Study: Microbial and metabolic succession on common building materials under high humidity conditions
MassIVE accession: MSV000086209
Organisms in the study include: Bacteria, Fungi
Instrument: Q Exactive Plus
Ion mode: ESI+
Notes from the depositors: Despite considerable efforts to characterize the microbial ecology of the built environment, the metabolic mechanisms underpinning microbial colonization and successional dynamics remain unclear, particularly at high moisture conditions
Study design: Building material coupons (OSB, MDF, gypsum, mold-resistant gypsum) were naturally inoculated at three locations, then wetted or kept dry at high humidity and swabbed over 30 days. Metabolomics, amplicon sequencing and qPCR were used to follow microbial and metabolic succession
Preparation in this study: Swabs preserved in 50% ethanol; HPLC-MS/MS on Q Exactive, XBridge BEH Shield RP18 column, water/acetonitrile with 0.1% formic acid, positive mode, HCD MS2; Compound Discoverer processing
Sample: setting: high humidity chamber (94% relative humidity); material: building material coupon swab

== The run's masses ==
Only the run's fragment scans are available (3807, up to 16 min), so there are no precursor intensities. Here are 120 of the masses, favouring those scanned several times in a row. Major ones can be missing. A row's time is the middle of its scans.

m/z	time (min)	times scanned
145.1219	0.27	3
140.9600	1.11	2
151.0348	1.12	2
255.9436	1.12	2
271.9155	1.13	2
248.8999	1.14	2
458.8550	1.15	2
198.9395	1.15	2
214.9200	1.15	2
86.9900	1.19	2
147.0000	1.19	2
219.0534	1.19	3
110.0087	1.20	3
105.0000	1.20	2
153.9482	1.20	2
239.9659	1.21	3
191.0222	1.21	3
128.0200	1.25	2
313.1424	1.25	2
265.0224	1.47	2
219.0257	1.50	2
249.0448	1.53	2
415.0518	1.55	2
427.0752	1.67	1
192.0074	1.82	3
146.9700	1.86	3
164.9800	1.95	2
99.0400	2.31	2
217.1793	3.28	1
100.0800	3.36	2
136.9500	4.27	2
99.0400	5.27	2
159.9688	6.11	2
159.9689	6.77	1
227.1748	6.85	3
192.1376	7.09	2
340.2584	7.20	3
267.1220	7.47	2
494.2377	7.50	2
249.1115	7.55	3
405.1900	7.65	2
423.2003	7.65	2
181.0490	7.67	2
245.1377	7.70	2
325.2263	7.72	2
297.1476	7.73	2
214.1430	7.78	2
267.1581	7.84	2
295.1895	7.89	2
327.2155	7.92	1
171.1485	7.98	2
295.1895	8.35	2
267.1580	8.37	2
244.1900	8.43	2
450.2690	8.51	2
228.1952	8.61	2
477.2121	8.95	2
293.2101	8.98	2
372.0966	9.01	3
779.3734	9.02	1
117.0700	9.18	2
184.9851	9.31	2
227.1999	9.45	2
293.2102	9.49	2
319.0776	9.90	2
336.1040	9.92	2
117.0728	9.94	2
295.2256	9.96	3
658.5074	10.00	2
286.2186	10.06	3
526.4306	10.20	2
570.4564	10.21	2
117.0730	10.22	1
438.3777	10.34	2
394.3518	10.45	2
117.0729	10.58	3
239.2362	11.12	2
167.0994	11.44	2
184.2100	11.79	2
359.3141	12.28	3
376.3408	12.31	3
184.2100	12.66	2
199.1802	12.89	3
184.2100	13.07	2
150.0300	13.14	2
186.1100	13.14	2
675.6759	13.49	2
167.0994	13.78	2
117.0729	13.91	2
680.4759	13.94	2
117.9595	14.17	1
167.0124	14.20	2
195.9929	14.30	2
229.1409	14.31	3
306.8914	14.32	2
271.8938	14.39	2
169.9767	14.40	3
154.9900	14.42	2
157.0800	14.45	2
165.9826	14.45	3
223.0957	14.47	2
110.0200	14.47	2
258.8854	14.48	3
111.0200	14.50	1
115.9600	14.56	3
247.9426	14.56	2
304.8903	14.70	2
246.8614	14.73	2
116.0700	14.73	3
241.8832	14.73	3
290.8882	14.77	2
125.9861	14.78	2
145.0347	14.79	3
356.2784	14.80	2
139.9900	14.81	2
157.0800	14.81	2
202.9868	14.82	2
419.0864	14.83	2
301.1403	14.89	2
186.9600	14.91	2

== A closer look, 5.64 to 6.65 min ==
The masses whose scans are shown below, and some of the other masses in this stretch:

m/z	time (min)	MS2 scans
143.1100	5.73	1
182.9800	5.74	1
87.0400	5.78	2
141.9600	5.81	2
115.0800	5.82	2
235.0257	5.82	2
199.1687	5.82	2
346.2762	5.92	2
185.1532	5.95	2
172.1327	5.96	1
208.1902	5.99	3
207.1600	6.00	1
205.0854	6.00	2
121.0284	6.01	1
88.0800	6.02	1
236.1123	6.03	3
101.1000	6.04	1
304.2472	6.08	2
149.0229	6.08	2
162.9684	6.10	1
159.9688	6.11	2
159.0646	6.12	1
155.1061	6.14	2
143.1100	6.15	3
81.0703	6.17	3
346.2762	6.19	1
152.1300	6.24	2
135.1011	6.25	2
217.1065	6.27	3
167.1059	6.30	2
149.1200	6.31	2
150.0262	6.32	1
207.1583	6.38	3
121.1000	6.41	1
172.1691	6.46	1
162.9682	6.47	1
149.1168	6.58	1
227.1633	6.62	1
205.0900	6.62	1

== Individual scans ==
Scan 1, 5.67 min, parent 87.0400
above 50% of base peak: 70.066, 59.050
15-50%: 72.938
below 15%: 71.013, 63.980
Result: No annotation.

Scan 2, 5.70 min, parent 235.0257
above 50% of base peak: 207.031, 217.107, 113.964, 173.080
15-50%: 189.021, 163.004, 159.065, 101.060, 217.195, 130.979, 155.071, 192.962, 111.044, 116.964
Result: Probably not a sample metabolite as such: iron adduct ion, FeC7H15O5+.

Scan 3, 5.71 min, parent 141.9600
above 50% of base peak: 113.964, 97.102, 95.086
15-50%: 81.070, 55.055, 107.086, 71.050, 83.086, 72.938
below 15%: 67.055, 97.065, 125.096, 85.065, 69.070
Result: Unknown.

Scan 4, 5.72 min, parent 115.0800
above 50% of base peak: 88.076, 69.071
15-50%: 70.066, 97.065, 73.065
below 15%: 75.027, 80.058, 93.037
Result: Not annotated.

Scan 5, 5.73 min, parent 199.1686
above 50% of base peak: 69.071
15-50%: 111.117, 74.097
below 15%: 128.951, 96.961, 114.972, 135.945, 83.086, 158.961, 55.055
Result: Ion C12H23O2+, likely [M+H]+ of C12H22O2; structure open.
Peak formulas, by exact mass: m/z 111.117 C8H15+ (loss of C4H8O2); m/z 83.086 C6H11+; m/z 69.071 C5H9+; m/z 55.055 C4H7+

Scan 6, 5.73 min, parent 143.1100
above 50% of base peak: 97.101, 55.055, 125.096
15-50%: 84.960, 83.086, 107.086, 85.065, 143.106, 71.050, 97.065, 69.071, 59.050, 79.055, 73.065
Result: No annotation.

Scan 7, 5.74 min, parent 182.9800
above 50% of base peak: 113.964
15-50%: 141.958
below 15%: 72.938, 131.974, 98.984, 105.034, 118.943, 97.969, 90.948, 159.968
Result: Likely inorganic or metal-containing ion.

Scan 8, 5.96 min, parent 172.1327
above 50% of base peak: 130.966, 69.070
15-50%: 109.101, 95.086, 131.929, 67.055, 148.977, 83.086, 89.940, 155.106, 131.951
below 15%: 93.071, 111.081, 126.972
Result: Ion C9H18NO2+, likely [M+NH4]+ of C9H14O2; structure open.
Peak formulas, by exact mass: m/z 155.106 C9H15O2+ (loss of NH3); m/z 111.081 C7H11O+ (loss of C2H7NO); m/z 109.101 C8H13+ (loss of CH5NO2); m/z 95.086 C7H11+ (loss of C2H7NO2); m/z 93.071 C7H9+; m/z 83.086 C6H11+ (loss of C3H7NO2); m/z 69.070 C5H9+; m/z 67.055 C5H7+

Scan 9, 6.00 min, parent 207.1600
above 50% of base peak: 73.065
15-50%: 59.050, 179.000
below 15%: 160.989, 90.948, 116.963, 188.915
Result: Low-mass fragments fit 73.065 C4H9O+, 59.050 C3H7O+. Ranked ion formulas (unconfirmed): C10H23O4+, score 0.21.

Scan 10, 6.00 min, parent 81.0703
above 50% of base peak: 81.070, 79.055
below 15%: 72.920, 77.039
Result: Ion formula C6H9+; adduct and structure open. This scan alone may not settle the call.

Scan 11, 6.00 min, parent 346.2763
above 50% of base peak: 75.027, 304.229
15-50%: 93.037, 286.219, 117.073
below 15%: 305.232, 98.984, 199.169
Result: Neutral losses: C3H6 to 304.229. Ranked ion formulas (unconfirmed): C19H40NO2S+, score 0.23.

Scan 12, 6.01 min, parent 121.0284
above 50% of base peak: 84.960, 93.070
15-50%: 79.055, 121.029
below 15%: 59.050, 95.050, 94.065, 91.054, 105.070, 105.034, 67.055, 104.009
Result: Ion formula probably C7H5O2+. This scan alone may not settle the call. Much of the strong signal is not assigned to this ion.

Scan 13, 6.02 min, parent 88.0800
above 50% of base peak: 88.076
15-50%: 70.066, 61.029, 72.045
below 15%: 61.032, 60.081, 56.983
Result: Unassigned.

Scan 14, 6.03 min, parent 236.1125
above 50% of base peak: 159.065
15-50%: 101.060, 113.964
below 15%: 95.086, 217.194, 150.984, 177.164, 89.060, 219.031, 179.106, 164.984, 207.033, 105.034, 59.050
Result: [M+NH4]+ of C9H14O6; best candidate, uncertain: triacetin, CC(=O)OCC(COC(C)=O)OC(C)=O.
Peak formulas, by exact mass: m/z 159.065 C7H11O4+ (loss of C2H7NO2); m/z 105.034 C7H5O+; m/z 101.060 C5H9O2+; m/z 95.086 C7H11+; m/z 89.060 C4H9O2+; m/z 59.050 C3H7O+
Possible structures for C9H14O6 [M+NH4]+ (probability): 56% triacetin, CC(=O)OCC(COC(C)=O)OC(C)=O; 8% 1,1-diacetyloxypropan-2-yl acetate, CC(=O)OC(C)C(OC(C)=O)OC(C)=O; 36% not listed

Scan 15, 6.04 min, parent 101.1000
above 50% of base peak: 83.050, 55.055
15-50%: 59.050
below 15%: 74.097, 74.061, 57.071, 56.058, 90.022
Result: No annotation.

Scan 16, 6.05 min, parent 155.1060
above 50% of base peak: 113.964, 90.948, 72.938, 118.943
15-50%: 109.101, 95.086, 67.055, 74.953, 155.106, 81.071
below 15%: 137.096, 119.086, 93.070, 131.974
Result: Ion C9H15O2+, likely [M+H]+ of C9H14O2; structure open. Much of the strong signal is not assigned to this ion.

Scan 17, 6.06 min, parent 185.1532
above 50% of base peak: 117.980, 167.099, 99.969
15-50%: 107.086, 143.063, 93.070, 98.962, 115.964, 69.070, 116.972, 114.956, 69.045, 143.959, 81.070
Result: Ion C11H21O2+, likely [M+H]+ of C11H20O2; structure open. Much of the strong signal is not assigned to this ion.

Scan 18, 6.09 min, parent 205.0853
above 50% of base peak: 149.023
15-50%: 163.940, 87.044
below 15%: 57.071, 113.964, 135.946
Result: Ion formula probably C12H13O3+. This spectrum alone may not be enough to confirm it.
Peak formulas, by exact mass: m/z 149.023 C8H5O3+ (loss of C4H8); m/z 87.044 C4H7O2+; m/z 57.071 C4H9+
Possible structures for C12H14O4 [M+H-H2O]+ (probability): 48% Monobutyl phthalate, CCCCOC(=O)c1ccccc1C(=O)O; 52% not listed

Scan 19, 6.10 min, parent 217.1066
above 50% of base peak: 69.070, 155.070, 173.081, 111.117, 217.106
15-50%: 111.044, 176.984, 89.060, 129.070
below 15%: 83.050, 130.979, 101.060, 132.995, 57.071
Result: Ion C10H17O5+, likely [M+H]+ of C10H16O5; structure open.
Peak formulas, by exact mass: m/z 217.106 C10H17O5+ precursor; m/z 173.081 C8H13O4+ (loss of C2H4O); m/z 155.070 C8H11O3+ (loss of C2H6O2); m/z 111.117 C8H15+; m/z 111.044 C6H7O2+; m/z 101.060 C5H9O2+; m/z 89.060 C4H9O2+; m/z 83.050 C5H7O+; m/z 69.070 C5H9+; m/z 57.071 C4H9+

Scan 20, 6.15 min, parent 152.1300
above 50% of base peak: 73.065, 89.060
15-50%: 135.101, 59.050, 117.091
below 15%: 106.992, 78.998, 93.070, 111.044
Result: Unassigned.

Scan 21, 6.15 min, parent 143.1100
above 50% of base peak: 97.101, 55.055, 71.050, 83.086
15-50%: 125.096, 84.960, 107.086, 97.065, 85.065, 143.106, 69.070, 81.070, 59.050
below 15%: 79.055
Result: Unknown.

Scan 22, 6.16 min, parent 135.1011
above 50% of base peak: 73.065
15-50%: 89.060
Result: [M+H]+ of C6H14O3, probably 2-(2-Ethoxyethoxy)ethanol, CCOCCOCCO. Likely class: Organooxygen compounds.
Peak formulas, by exact mass: m/z 89.060 C4H9O2+ (loss of C2H6O); m/z 73.065 C4H9O+ (loss of C2H6O2)
Possible structures for C6H14O3 [M+H]+ (probability): 80% 2-(2-Ethoxyethoxy)ethanol, CCOCCOCCO; 20% not listed

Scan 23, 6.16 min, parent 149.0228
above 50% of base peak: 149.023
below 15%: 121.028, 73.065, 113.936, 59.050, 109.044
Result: Ion formula C8H5O3+; adduct and structure open.

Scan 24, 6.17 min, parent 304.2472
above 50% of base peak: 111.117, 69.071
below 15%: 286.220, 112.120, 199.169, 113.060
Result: [M+NH4]+ of C16H30O4, probably 2,2,4-Trimethyl-1,3-pentadienol diisobutyrate, CC(C)C(=O)OCC(C)(C)C(OC(=O)C(C)C)C(C)C. Likely class: Carboxylic acids and derivatives.
Peak formulas, by exact mass: m/z 199.169 C12H23O2+; m/z 113.060 C6H9O2+; m/z 111.117 C8H15+; m/z 69.071 C5H9+
Possible structures for C16H30O4 [M+NH4]+ (probability): 88% 2,2,4-Trimethyl-1,3-pentadienol diisobutyrate, CC(C)C(=O)OCC(C)(C)C(OC(=O)C(C)C)C(C)C; 12% not listed

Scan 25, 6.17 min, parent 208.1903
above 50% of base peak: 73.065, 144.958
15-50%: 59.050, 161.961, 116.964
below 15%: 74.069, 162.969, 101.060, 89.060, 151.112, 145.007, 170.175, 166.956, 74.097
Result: Ion C10H26NO3+, likely [M+NH4]+ of C10H22O3; structure open. This scan alone may not settle the call.
Peak formulas, by exact mass: m/z 101.060 C5H9O2+; m/z 89.060 C4H9O2+; m/z 73.065 C4H9O+; m/z 59.050 C3H7O+

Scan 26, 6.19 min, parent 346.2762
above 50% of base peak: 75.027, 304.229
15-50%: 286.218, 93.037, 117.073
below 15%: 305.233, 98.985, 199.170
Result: Neutral losses: C3H6 to 304.229. Ranked ion formulas (unconfirmed): C19H40NO2S+, score 0.19.

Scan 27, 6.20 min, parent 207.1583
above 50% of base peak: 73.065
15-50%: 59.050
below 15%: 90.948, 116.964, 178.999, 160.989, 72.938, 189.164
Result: Ion C10H23O4+, likely [M+H]+ of C10H22O4; structure open. Likely class: Organooxygen compounds. This scan alone may not settle the call.
Peak formulas, by exact mass: m/z 73.065 C4H9O+; m/z 59.050 C3H7O+
Possible structures for C10H22O4 [M+H]+ (probability): 38% COCC(C)OCC(C)OCC(C)O; 7% 2-[2-(2-methoxypropoxy)propoxy]propan-1-ol, COC(C)COC(C)COC(C)CO; 3% 1-[2-(2-methoxypropoxy)propoxy]propan-2-ol, COC(C)COC(C)COCC(C)O; 3% 1-[2-(1-methoxypropan-2-yloxy)propoxy]propan-2-ol, COCC(C)OC(C)COCC(C)O; 3% 1-[1-(2-methoxypropoxy)propan-2-yloxy]propan-2-ol, COC(C)COCC(C)OCC(C)O; 46% not listed

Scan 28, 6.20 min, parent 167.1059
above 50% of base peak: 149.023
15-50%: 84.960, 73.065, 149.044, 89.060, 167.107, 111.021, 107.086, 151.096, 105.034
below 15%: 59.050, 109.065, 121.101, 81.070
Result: Ion C10H15O2+, likely [M+H]+ of C10H14O2; structure open. Much of the strong signal is not assigned to this ion.

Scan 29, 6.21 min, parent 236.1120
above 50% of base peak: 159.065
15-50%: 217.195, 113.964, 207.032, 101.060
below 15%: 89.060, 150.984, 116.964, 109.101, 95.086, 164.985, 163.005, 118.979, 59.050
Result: [M+NH4]+ of C9H14O6; best candidate, uncertain: triacetin, CC(=O)OCC(COC(C)=O)OC(C)=O.
Peak formulas, by exact mass: m/z 159.065 C7H11O4+ (loss of C2H7NO2); m/z 109.101 C8H13+; m/z 101.060 C5H9O2+; m/z 95.086 C7H11+; m/z 89.060 C4H9O2+; m/z 59.050 C3H7O+
Possible structures for C9H14O6 [M+NH4]+ (probability): 55% triacetin, CC(=O)OCC(COC(C)=O)OC(C)=O; 8% 1,1-diacetyloxypropan-2-yl acetate, CC(=O)OC(C)C(OC(C)=O)OC(C)=O; 37% not listed

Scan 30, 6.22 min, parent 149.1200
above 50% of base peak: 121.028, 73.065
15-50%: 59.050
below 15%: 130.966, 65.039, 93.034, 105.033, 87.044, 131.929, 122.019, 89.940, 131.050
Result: Unknown.

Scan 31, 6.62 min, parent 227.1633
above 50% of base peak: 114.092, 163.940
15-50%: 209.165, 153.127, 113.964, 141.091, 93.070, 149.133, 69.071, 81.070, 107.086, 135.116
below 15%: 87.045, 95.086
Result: Ion C13H23O3+, likely [M+H]+ of C13H22O3; structure open.

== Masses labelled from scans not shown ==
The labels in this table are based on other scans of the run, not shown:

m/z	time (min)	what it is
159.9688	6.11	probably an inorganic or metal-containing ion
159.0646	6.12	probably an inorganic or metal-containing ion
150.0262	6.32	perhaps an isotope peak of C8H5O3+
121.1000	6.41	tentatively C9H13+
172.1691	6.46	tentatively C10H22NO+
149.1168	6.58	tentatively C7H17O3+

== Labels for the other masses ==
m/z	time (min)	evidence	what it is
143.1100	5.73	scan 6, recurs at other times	unknown (perhaps background, or a peak's tail)
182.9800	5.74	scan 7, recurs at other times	probably an inorganic or metal-containing ion (perhaps background, or a peak's tail)
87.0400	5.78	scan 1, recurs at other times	unknown (perhaps background, or a peak's tail)
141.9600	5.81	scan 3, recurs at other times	unknown (perhaps background, or a peak's tail)
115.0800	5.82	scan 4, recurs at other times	unknown (perhaps background, or a peak's tail)
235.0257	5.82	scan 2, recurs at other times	probably an iron adduct ion (perhaps background, or a peak's tail)
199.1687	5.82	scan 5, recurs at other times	probably C12H22O2 [M+H]+ (perhaps background, or a peak's tail)
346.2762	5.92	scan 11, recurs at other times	unknown (perhaps background, or a peak's tail)
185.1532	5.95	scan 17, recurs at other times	probably C11H20O2 [M+H]+ (the spectrum may be mixed) (perhaps background, or a peak's tail)
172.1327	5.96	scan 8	probably C9H14O2 [M+NH4]+
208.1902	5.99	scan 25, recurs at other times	probably C10H22O3 [M+NH4]+ (perhaps background, or a peak's tail)
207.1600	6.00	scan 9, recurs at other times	unknown (perhaps background, or a peak's tail)
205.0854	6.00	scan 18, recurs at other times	tentatively C12H13O3+ (perhaps background, or a peak's tail)
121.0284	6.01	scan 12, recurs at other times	tentatively C7H5O2+ (the spectrum may be mixed) (perhaps background, or a peak's tail)
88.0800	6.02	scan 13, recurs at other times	unknown (perhaps background, or a peak's tail)
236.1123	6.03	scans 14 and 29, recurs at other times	tentatively triacetin, C9H14O6 [M+NH4]+ (perhaps background, or a peak's tail)
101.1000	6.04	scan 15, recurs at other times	unknown (perhaps background, or a peak's tail)
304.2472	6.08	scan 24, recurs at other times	likely 2,2,4-Trimethyl-1,3-pentadienol diisobutyrate, C16H30O4 [M+NH4]+, usually a lab contaminant (perhaps background, or a peak's tail)
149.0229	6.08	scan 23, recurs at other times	probably C8H5O3+ (perhaps background, or a peak's tail)
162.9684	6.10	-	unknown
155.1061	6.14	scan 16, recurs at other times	probably C9H14O2 [M+H]+ (the spectrum may be mixed) (perhaps background, or a peak's tail)
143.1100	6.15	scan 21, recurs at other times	unknown (perhaps background, or a peak's tail)
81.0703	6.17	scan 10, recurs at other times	probably C6H9+ (perhaps background, or a peak's tail)
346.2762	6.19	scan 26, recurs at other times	unknown (perhaps background, or a peak's tail)
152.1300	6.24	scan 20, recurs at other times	unknown (perhaps background, or a peak's tail)
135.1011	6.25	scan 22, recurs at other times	likely 2-(2-Ethoxyethoxy)ethanol, C6H14O3 [M+H]+, usually a lab contaminant (perhaps background, or a peak's tail)
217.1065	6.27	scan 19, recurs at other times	probably C10H16O5 [M+H]+ (perhaps background, or a peak's tail)
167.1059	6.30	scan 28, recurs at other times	probably C10H14O2 [M+H]+ (the spectrum may be mixed) (perhaps background, or a peak's tail)
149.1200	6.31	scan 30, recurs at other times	unknown (perhaps background, or a peak's tail)
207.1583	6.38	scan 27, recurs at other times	probably C10H22O4 [M+H]+ (perhaps background, or a peak's tail)
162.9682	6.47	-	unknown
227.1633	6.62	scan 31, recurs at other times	probably C13H22O3 [M+H]+ (perhaps background, or a peak's tail)
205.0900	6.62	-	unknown